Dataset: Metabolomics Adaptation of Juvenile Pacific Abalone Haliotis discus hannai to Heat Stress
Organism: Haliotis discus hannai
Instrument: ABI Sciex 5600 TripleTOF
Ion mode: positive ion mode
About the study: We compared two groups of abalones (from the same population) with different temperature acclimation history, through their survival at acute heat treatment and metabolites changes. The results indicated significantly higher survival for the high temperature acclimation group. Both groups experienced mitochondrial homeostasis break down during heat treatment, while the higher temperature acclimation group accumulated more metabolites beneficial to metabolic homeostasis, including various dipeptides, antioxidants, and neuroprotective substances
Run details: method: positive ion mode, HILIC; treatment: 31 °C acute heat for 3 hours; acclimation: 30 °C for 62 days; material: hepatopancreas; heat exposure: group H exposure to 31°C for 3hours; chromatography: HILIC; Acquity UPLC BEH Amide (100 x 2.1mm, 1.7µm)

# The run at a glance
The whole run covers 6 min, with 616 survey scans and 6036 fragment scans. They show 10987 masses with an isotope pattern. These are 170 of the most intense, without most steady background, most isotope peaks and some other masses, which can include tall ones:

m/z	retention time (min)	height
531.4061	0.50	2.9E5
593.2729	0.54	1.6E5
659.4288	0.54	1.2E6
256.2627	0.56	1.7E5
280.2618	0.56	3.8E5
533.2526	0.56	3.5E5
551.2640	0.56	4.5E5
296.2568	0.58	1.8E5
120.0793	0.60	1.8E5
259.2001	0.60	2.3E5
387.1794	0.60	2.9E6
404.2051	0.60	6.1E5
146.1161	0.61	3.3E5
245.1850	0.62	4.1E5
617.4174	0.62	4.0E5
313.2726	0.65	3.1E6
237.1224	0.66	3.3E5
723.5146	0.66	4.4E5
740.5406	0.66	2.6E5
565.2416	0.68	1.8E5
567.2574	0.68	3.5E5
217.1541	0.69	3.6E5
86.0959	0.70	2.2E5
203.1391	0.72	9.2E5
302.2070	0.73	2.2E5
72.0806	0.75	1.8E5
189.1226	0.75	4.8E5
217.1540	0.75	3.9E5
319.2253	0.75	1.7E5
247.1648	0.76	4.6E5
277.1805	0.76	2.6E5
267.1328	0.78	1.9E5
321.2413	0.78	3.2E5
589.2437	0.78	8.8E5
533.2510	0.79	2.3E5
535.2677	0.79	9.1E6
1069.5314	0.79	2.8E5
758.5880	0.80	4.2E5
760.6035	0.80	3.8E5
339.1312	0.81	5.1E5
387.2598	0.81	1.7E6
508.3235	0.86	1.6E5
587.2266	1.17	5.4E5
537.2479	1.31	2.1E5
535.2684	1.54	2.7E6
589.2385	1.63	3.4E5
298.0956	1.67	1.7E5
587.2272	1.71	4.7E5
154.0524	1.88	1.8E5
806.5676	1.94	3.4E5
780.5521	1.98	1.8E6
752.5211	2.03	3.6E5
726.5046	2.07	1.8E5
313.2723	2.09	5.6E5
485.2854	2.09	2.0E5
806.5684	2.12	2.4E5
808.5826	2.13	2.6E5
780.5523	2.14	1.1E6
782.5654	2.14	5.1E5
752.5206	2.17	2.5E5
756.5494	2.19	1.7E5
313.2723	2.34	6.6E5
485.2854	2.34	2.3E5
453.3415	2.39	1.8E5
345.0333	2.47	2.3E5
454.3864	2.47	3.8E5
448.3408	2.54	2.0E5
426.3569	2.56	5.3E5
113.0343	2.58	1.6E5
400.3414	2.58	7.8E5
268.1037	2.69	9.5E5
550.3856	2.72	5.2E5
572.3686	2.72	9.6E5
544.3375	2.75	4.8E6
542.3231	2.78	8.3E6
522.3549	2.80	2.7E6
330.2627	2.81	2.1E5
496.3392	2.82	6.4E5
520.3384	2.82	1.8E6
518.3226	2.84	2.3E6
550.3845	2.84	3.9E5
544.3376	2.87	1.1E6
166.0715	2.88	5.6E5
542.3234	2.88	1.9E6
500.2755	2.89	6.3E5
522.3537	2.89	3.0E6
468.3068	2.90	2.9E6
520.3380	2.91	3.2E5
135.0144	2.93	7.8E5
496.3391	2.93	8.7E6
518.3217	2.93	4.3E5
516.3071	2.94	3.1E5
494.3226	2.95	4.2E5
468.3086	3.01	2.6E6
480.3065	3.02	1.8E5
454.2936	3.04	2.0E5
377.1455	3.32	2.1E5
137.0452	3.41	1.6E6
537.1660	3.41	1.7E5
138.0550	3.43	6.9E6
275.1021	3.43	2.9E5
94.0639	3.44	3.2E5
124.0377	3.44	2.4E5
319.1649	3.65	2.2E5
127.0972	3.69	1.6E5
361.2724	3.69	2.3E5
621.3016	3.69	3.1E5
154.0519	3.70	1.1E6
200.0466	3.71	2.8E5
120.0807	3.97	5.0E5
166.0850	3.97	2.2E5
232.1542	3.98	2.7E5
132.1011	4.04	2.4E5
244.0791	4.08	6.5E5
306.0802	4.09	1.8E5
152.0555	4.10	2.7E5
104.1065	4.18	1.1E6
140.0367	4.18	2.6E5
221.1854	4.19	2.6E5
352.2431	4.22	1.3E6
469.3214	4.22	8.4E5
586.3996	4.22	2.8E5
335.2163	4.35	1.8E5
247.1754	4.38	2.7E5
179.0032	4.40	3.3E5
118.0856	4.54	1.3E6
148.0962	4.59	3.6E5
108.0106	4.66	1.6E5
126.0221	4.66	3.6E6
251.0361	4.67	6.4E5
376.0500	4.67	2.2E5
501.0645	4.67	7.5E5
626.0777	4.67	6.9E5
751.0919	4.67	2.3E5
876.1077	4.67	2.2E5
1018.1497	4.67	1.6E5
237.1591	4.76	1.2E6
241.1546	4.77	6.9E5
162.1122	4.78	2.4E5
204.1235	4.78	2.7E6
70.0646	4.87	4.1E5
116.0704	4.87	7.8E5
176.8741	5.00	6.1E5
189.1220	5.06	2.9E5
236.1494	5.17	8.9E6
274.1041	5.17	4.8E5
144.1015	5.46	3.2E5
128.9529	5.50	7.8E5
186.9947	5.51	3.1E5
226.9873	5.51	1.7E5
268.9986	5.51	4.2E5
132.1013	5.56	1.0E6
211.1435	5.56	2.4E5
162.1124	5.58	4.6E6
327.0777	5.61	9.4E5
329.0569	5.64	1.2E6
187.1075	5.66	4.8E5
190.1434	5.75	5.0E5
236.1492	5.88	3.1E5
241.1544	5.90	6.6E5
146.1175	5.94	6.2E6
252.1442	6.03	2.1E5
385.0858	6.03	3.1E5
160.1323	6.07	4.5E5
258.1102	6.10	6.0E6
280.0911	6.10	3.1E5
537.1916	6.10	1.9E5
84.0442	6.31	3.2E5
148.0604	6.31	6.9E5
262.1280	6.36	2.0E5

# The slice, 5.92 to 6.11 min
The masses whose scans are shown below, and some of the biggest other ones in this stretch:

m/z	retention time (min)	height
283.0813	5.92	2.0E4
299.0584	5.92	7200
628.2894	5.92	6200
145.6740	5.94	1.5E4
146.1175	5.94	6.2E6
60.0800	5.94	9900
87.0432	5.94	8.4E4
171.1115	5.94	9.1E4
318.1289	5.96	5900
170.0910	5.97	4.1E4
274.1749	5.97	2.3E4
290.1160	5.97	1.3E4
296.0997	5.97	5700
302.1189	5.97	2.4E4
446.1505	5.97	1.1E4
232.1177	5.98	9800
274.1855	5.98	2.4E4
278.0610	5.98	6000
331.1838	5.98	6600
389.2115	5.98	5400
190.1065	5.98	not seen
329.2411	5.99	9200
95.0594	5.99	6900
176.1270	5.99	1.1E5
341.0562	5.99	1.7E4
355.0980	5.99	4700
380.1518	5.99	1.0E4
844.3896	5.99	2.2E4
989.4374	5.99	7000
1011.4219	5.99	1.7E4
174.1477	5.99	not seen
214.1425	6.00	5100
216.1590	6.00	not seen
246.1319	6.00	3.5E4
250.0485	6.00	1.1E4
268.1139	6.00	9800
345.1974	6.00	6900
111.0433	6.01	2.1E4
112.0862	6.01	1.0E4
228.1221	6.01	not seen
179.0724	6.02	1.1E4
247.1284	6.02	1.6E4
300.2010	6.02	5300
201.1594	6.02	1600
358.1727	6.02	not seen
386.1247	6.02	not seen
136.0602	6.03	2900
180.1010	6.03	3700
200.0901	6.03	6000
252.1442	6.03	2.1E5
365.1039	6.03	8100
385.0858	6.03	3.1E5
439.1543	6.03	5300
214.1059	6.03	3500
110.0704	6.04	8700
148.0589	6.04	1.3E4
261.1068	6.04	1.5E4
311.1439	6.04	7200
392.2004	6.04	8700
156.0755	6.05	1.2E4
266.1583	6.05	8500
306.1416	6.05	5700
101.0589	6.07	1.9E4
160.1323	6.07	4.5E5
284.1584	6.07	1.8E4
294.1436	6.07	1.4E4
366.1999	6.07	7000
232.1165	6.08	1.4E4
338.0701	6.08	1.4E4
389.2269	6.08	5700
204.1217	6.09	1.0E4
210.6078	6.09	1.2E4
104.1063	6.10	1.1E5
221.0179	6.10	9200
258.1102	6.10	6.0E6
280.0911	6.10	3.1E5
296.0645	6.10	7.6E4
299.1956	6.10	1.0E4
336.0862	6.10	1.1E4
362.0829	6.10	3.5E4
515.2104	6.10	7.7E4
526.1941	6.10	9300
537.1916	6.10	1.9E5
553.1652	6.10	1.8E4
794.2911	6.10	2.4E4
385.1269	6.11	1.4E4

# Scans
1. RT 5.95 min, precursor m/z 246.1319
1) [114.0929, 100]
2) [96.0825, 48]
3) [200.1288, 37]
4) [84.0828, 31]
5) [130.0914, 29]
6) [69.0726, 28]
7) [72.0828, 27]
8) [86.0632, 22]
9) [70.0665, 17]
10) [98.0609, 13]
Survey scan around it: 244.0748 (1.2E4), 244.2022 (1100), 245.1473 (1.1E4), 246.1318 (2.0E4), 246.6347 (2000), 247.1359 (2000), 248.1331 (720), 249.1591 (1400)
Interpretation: Ion formula probably C11H20NO5+. Confidence 0.83.
Structure candidates for C11H19NO5 [M+H]+, most likely first: 0.10 6-(4-carboxybutanoylamino)hexanoic acid, O=C(O)CCCCCNC(=O)CCCC(=O)O (in silico); 0.03 O=C(O)CCCCCC(=O)NCCCC(=O)O (in silico); 0.87 something else
Fragment ions: 70.0665 C4H8N+; 72.0828 C4H10N+; 84.0828 C5H10N+; 96.0825 C6H10N+; 98.0609 C5H8NO+; 114.0929 C6H12NO+; 200.1288 C10H18NO3+ (CH2O2 lost)

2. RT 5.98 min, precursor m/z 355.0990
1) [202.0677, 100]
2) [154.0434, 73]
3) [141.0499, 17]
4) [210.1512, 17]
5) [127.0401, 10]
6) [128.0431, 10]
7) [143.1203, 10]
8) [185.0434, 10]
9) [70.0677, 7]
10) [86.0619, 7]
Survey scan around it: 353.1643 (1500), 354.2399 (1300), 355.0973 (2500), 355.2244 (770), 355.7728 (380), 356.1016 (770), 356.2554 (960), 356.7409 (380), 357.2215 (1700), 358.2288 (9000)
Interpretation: Small ions: 143.1203 C7H15N2O+, 86.0619 C4H8NO+.

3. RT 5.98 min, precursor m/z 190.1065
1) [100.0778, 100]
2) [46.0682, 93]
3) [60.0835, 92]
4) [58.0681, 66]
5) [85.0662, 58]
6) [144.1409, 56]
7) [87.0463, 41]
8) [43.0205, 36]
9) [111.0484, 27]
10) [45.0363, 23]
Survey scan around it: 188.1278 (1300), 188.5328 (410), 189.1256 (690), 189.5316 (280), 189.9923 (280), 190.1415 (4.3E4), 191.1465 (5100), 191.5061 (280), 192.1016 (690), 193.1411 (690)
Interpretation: Composition C8H16NO4+; not identified further. Much of the strong signal is not assigned to this ion.

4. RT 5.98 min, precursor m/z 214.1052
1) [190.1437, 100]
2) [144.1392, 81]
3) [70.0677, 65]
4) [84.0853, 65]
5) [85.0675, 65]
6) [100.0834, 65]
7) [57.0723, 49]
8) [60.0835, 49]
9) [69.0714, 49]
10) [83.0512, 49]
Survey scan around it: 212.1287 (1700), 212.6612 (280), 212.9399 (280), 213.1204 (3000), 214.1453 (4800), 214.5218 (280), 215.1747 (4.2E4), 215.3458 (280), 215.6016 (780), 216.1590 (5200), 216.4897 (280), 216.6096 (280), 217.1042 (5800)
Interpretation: Small ions: 69.0714 C5H9+.

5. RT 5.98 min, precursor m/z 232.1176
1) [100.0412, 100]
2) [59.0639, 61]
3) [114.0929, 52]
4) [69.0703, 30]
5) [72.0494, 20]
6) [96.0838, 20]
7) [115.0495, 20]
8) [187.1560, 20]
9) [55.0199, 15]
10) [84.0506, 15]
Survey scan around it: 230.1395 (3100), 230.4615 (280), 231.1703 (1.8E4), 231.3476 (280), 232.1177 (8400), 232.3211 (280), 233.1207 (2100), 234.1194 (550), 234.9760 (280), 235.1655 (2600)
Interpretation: Ion formula probably C10H18NO5+. Much of the strong signal is not assigned to this ion.

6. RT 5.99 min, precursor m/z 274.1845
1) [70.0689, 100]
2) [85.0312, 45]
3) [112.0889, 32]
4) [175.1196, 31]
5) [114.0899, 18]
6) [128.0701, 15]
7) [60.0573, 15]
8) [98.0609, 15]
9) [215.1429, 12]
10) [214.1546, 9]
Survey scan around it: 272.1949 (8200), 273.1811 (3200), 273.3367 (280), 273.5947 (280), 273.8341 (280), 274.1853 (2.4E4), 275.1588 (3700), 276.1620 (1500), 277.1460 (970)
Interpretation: C11H24N5O3+; most likely C11H23N5O3 as [M+H]+. No structure assigned. Much of the strong signal is not assigned to this ion.

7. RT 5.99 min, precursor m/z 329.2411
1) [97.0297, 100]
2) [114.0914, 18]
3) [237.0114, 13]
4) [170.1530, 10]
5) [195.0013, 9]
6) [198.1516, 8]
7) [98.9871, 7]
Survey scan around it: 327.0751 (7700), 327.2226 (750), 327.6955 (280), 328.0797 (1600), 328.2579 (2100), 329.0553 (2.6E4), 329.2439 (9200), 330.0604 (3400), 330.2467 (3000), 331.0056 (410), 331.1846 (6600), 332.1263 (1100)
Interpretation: Ranked ion formulas (unconfirmed): C17H33N2O4+ 0.35. The spectrum may be mixed.

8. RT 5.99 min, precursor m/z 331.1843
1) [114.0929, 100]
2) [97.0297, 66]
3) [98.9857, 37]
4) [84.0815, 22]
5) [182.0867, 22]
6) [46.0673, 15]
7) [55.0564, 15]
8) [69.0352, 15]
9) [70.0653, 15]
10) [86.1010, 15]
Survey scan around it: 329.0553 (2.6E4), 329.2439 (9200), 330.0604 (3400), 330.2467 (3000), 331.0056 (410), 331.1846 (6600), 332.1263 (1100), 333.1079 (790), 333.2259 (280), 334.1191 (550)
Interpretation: Small ions: 84.0815 C5H10N+, 70.0653 C4H8N+, 69.0352 C4H5O+. Often a marker: 84.0815 (lysine or pipecolate immonium); isomers are possible.

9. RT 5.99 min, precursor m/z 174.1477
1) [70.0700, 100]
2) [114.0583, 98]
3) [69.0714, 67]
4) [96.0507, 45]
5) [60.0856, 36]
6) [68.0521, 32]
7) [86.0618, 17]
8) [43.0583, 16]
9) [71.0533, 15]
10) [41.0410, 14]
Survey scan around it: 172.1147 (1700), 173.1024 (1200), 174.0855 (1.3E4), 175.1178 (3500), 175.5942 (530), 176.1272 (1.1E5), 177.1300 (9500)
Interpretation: Ion formula probably C9H20NO2+. Much of the strong signal is not assigned to this ion.

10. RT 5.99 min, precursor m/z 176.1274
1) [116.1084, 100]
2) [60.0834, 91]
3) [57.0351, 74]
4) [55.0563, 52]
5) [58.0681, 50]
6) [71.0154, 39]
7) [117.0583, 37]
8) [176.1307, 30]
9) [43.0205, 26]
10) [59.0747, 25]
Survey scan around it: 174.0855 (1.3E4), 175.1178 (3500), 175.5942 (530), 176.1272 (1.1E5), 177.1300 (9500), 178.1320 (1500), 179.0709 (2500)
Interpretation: Ion formula probably C8H18NO3+. This spectrum alone may not be enough to confirm it. Much of the strong signal is not assigned to this ion.

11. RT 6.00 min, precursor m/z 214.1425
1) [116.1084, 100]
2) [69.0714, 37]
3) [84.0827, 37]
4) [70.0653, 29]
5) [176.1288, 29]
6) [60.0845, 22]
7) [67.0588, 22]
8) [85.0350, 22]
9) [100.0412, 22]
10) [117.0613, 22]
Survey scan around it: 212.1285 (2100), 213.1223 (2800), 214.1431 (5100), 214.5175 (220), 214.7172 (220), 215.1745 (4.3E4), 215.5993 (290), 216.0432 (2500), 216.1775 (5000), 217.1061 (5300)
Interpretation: Ion formula probably C11H20NO3+. This spectrum alone may not be enough to confirm it. Confidence 0.57.
Fragment ions: 69.0714 C5H9+; 70.0653 C4H8N+; 84.0827 C5H10N+; 100.0412 C4H6NO2+; 116.1084 C6H14NO+ (C5H6O2 lost); 176.1288 C8H18NO3+ (C3H2 lost)

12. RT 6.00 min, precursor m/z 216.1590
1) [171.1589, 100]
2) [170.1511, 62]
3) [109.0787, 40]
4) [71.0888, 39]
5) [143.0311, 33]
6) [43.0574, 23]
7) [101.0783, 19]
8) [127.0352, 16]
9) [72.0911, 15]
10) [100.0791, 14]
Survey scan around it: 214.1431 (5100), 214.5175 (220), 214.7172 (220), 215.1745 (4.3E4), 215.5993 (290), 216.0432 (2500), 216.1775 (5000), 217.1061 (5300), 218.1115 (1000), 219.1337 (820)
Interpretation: Ion formula probably C11H22NO3+. Much of the strong signal is not assigned to this ion.

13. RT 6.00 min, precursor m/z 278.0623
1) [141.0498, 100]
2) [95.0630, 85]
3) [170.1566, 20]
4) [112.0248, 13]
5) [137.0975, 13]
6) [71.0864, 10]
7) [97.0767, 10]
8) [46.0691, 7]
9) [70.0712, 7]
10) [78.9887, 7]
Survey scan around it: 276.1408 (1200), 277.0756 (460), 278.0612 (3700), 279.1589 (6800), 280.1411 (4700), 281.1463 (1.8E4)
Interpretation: Small ions: 71.0864 C5H11+.

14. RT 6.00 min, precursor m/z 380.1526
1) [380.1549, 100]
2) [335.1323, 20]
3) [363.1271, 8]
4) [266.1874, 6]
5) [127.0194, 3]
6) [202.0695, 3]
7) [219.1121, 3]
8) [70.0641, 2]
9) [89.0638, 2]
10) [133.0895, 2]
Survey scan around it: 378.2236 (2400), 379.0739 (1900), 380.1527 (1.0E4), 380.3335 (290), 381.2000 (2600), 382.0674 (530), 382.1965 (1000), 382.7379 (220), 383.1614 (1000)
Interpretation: Precursor loses CH3NO to 335.1323. Small ions: 70.0641 C4H8N+.

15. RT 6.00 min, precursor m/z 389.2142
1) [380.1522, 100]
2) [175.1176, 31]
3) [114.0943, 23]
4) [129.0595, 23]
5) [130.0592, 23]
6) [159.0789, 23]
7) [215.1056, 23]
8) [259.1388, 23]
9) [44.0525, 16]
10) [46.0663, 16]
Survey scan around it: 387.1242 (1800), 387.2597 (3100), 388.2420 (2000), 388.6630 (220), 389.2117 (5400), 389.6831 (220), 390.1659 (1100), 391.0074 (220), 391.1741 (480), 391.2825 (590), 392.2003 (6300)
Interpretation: Small ions: 46.0663 C2H8N+.

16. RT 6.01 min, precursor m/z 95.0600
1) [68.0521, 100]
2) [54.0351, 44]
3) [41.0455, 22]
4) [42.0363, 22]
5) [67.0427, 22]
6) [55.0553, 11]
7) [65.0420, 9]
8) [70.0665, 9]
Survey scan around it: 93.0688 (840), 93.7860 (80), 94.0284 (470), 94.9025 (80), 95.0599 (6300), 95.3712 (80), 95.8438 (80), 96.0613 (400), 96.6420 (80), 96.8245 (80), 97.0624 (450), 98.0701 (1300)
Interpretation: Small ions: 54.0351 C3H4N+.

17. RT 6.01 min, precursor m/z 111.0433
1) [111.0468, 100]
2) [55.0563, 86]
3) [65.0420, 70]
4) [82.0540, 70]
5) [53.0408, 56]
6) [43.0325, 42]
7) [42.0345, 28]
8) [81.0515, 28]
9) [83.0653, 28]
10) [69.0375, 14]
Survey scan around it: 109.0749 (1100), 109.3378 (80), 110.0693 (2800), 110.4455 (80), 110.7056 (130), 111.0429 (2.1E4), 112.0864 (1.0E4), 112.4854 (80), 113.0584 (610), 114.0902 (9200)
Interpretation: Small ions: 42.0345 C2H4N+.

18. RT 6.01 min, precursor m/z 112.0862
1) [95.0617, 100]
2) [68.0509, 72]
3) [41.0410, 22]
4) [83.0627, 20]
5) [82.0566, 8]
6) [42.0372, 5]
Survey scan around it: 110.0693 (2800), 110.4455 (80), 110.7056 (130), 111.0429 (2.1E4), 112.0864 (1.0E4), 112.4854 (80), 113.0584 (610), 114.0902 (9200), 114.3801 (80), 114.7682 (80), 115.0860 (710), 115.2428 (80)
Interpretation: Ion formula probably C5H10N3+. Another ion of the same compound would help confirm this. Confidence 0.77.
Fragment ions: 68.0509 C4H6N+ (CH4N2 lost); 95.0617 C5H7N2+ (NH3 lost)

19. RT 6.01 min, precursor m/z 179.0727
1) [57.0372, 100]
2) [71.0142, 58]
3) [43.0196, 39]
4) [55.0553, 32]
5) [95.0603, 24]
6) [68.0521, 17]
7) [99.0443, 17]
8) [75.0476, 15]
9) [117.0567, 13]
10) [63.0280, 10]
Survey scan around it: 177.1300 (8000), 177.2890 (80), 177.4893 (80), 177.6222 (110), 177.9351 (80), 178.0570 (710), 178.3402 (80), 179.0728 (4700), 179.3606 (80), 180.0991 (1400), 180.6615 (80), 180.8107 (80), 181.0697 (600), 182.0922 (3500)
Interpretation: Composition C7H15O3S+; not identified further. Confidence 0.96.
Fragment ions: 43.0196 C2H3O+; 55.0553 C4H7+; 63.0280 C2H7S+; 71.0142 C3H3O2+; 99.0443 C5H7O2+; 117.0567 C5H9O3+ (C2H6S lost)

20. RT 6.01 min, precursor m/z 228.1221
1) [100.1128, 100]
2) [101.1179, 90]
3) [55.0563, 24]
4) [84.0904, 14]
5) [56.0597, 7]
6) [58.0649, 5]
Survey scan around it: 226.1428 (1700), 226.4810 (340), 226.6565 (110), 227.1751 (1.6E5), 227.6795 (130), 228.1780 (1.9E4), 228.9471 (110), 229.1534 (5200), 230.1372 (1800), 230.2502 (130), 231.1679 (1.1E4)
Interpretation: Ion formula probably C11H18NO4+. Much of the strong signal is not assigned to this ion.

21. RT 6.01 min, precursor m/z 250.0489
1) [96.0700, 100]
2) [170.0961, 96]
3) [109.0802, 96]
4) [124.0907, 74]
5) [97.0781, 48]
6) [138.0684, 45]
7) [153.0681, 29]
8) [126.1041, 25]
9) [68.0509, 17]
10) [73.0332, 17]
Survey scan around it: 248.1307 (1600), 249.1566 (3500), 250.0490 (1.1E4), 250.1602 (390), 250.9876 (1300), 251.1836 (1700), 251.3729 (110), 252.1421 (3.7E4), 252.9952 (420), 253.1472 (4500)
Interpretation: Small ions: 97.0781 C5H9N2+, 68.0509 C4H6N+.

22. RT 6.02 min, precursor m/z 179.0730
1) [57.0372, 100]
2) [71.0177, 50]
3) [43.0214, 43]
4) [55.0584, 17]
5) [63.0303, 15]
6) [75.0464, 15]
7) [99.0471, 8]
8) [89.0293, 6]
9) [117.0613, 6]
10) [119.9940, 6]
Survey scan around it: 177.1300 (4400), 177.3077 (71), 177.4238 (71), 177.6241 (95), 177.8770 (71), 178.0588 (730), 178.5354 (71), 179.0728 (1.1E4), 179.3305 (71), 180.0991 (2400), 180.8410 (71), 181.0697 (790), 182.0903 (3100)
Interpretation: Composition C7H15O3S+; not identified further. Much of the strong signal is not assigned to this ion.

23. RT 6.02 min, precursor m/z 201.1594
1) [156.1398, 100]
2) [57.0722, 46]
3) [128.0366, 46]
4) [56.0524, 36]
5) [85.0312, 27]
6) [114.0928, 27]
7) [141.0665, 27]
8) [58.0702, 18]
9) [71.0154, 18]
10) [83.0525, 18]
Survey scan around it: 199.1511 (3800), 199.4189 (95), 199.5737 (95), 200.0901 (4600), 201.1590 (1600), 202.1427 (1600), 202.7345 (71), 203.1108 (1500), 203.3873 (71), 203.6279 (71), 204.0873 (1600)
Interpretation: Ion formula probably C10H21N2O2+. This spectrum alone may not be enough to confirm it. Much of the strong signal is not assigned to this ion.

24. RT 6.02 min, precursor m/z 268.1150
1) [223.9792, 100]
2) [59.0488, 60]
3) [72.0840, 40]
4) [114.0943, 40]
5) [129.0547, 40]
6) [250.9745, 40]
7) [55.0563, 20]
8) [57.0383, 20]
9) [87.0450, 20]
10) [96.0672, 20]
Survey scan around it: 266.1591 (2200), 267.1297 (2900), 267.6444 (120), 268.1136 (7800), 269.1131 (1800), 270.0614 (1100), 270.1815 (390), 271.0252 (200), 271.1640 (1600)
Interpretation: Small ions: 87.0450 C4H7O2+, 59.0488 C3H7O+.

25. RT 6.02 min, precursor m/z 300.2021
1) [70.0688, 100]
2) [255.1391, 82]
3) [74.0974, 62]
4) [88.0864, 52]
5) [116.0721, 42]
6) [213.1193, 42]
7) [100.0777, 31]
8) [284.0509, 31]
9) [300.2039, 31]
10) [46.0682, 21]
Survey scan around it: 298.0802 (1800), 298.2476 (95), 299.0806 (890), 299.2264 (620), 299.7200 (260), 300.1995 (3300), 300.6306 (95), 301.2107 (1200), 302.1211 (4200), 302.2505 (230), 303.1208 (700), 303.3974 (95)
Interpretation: Small ions: 116.0721 C5H10NO2+, 100.0777 C5H10NO+, 88.0864 C3H10N3+, 74.0974 C4H12N+.

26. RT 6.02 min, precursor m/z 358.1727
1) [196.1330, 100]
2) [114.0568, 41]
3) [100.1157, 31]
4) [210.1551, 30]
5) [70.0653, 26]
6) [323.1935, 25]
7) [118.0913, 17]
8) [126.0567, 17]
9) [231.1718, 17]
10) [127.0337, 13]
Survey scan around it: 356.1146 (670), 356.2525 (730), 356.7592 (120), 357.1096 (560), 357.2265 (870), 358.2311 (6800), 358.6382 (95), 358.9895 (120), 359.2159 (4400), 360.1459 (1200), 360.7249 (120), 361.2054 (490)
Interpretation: Ion formula probably C14H24N5O6+. This spectrum alone may not be enough to confirm it. Confidence 0.65.
Fragment ions: 70.0653 C4H8N+; 114.0568 C5H8NO2+; 126.0567 C6H8NO2+; 231.1718 C11H23N2O3+

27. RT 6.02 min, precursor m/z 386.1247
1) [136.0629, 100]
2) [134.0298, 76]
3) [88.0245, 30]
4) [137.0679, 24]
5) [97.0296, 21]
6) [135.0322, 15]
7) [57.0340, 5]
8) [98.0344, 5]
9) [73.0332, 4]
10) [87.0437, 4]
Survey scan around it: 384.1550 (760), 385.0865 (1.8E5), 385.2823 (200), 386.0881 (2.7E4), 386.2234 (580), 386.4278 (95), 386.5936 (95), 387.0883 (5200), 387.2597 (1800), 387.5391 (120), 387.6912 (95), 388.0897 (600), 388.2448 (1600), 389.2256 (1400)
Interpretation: Tentatively Nc1ncnc2c1nnn2C1OC(CSCCC(N)C(=O)O)C(O)C1O or a related isomer (C13H19N7O5S, [M+H]+).

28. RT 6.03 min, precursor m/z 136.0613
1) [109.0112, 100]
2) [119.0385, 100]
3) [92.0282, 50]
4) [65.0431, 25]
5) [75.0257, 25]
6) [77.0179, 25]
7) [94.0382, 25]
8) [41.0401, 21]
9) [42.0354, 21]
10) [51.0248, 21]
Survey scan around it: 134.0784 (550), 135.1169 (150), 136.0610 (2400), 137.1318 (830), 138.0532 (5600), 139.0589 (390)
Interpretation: Composition C5H6N5+; not identified further.

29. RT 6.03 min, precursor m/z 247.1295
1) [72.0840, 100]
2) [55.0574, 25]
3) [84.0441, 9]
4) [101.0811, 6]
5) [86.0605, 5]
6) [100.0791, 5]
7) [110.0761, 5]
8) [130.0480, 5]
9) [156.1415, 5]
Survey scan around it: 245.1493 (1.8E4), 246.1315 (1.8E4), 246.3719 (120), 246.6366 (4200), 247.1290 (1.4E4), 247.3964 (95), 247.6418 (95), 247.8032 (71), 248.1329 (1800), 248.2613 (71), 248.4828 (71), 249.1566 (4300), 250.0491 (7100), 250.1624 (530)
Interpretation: Ion formula probably C10H19N2O5+. Much of the strong signal is not assigned to this ion.

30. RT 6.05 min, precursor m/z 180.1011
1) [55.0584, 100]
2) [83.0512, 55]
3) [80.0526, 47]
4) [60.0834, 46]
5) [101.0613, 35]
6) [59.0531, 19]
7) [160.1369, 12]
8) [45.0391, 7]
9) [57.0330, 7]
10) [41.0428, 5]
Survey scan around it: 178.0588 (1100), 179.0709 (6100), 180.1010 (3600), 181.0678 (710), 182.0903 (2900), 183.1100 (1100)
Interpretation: Ion formula probably C10H14NO2+. This spectrum alone may not be enough to confirm it. Much of the strong signal is not assigned to this ion.

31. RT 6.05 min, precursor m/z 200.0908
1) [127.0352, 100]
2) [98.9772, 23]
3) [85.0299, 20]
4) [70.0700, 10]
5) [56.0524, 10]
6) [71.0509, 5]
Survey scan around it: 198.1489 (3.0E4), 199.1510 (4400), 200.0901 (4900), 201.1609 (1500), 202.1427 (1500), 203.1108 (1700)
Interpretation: Ion formula probably C9H14NO4+. Much of the strong signal is not assigned to this ion.

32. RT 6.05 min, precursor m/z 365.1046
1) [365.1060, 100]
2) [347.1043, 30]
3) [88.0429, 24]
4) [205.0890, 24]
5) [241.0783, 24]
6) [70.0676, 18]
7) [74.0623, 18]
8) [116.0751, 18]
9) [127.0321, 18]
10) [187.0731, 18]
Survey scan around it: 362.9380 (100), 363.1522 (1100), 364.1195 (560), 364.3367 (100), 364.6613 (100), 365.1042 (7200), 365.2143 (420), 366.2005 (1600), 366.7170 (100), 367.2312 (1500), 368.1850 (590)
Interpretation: No confident match or formula.

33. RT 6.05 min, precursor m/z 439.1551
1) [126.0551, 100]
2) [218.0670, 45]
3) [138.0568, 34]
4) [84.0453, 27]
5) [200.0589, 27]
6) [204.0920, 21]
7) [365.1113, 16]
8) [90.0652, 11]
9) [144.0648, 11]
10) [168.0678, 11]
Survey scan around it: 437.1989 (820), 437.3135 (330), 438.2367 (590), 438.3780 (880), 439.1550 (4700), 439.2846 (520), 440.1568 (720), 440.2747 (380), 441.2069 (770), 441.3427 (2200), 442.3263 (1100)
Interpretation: C16H27N2O12+; most likely C16H26N2O12 as [M+H]+. No structure assigned. Confidence 0.76. Class: Organooxygen compounds.
Fragment ions: 84.0453 C4H6NO+; 126.0551 C6H8NO2+; 138.0568 C7H8NO2+; 168.0678 C8H10NO3+; 218.0670 C8H12NO6+; 365.1113 C14H21O11+ (C2H6N2O lost)

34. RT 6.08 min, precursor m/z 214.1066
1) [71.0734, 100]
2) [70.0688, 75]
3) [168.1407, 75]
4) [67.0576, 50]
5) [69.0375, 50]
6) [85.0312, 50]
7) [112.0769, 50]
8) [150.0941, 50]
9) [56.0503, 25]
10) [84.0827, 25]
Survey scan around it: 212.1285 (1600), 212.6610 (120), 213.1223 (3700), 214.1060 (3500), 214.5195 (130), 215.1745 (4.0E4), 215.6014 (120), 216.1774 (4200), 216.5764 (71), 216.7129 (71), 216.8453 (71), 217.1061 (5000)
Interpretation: Composition C10H16NO4+; not identified further. Another ion of the same compound would help confirm this. Much of the strong signal is not assigned to this ion.

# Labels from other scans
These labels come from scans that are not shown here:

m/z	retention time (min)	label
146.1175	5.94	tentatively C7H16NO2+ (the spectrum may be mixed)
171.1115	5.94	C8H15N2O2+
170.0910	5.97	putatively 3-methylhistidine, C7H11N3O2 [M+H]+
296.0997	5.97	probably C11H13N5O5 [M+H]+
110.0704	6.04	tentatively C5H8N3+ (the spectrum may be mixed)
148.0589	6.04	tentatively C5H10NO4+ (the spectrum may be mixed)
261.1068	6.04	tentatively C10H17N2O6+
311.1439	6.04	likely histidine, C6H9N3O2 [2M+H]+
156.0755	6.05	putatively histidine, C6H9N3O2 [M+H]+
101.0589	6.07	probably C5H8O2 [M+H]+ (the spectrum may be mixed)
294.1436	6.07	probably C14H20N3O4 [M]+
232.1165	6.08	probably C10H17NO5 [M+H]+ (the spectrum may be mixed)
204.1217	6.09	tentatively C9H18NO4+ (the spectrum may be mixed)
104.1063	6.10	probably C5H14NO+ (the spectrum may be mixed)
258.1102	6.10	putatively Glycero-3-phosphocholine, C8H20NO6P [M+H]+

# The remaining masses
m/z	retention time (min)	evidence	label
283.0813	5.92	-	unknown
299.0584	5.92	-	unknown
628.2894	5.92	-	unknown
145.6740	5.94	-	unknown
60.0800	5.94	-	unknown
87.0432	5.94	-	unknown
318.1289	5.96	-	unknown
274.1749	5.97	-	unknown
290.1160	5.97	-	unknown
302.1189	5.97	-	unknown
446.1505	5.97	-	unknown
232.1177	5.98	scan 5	tentatively C10H18NO5+ (the spectrum may be mixed)
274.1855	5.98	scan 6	probably C11H23N5O3 [M+H]+ (the spectrum may be mixed)
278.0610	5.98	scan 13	unknown
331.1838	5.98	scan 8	unknown
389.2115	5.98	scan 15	unknown
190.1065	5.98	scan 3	probably C8H16NO4+ (the spectrum may be mixed) (not in the survey scan, so doubtful)
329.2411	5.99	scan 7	unknown
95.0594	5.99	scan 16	unknown
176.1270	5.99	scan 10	tentatively C8H18NO3+ (the spectrum may be mixed)
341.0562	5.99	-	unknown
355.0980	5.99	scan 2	unknown
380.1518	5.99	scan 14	unknown
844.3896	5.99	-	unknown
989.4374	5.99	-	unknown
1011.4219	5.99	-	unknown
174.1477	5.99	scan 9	tentatively C9H20NO2+ (the spectrum may be mixed) (not in the survey scan, so doubtful)
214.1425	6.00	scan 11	tentatively C11H20NO3+
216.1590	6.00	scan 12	tentatively C11H22NO3+ (the spectrum may be mixed) (not in the survey scan, so doubtful)
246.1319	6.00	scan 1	tentatively C11H20NO5+
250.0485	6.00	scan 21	unknown
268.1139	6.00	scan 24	unknown
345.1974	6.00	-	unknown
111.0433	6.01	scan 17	unknown
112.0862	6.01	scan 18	tentatively C5H10N3+
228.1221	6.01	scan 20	tentatively C11H18NO4+ (the spectrum may be mixed) (not in the survey scan, so doubtful)
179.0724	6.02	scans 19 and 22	C7H15O3S+
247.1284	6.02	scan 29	tentatively C10H19N2O5+ (the spectrum may be mixed)
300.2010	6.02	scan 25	unknown
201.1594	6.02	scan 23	tentatively C10H21N2O2+ (the spectrum may be mixed)
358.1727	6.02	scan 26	tentatively C14H24N5O6+ (not in the survey scan, so doubtful)
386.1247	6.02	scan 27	tentatively Nc1ncnc2c1nnn2C1OC(CSCCC(N)C(=O)O)C(O)C1O or an isomer, C13H19N7O5S [M+H]+ (not in the survey scan, so doubtful)
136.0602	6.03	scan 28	probably C5H6N5+
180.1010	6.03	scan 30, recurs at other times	tentatively C10H14NO2+ (the spectrum may be mixed) (perhaps background, or a peak's tail)
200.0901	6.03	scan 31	tentatively C9H14NO4+ (the spectrum may be mixed)
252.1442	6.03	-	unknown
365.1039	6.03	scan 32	unknown
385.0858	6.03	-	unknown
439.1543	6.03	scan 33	probably C16H26N2O12 [M+H]+
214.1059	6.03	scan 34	probably C10H16NO4+ (the spectrum may be mixed)
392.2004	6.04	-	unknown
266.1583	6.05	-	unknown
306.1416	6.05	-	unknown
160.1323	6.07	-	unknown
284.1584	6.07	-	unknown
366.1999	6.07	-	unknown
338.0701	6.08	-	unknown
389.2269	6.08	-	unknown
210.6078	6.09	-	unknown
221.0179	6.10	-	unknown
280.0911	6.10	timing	probably [M+Na]+ of the molecule that gives 258.1102 (putatively Glycero-3-phosphocholine)
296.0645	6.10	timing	probably [M+K]+ of the molecule that gives 258.1102 (putatively Glycero-3-phosphocholine)
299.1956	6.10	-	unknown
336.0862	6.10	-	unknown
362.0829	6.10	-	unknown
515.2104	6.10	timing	probably [2M+H]+ of the molecule that gives 258.1102 (putatively Glycero-3-phosphocholine)
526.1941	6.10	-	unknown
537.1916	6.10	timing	probably [2M+Na]+ of the molecule that gives 258.1102 (putatively Glycero-3-phosphocholine)
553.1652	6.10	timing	probably [2M+K]+ of the molecule that gives 258.1102 (putatively Glycero-3-phosphocholine)
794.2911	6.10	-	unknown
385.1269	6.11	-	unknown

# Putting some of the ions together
- At 6.10 min, 6 masses probably come from one molecule, putatively Glycero-3-phosphocholine (C8H20NO6P): 258.1102 [M+H]+, 280.0911 [M+Na]+, 296.0645 [M+K]+, 515.2104 [2M+H]+, 537.1916 [2M+Na]+ and 553.1652 [2M+K]+.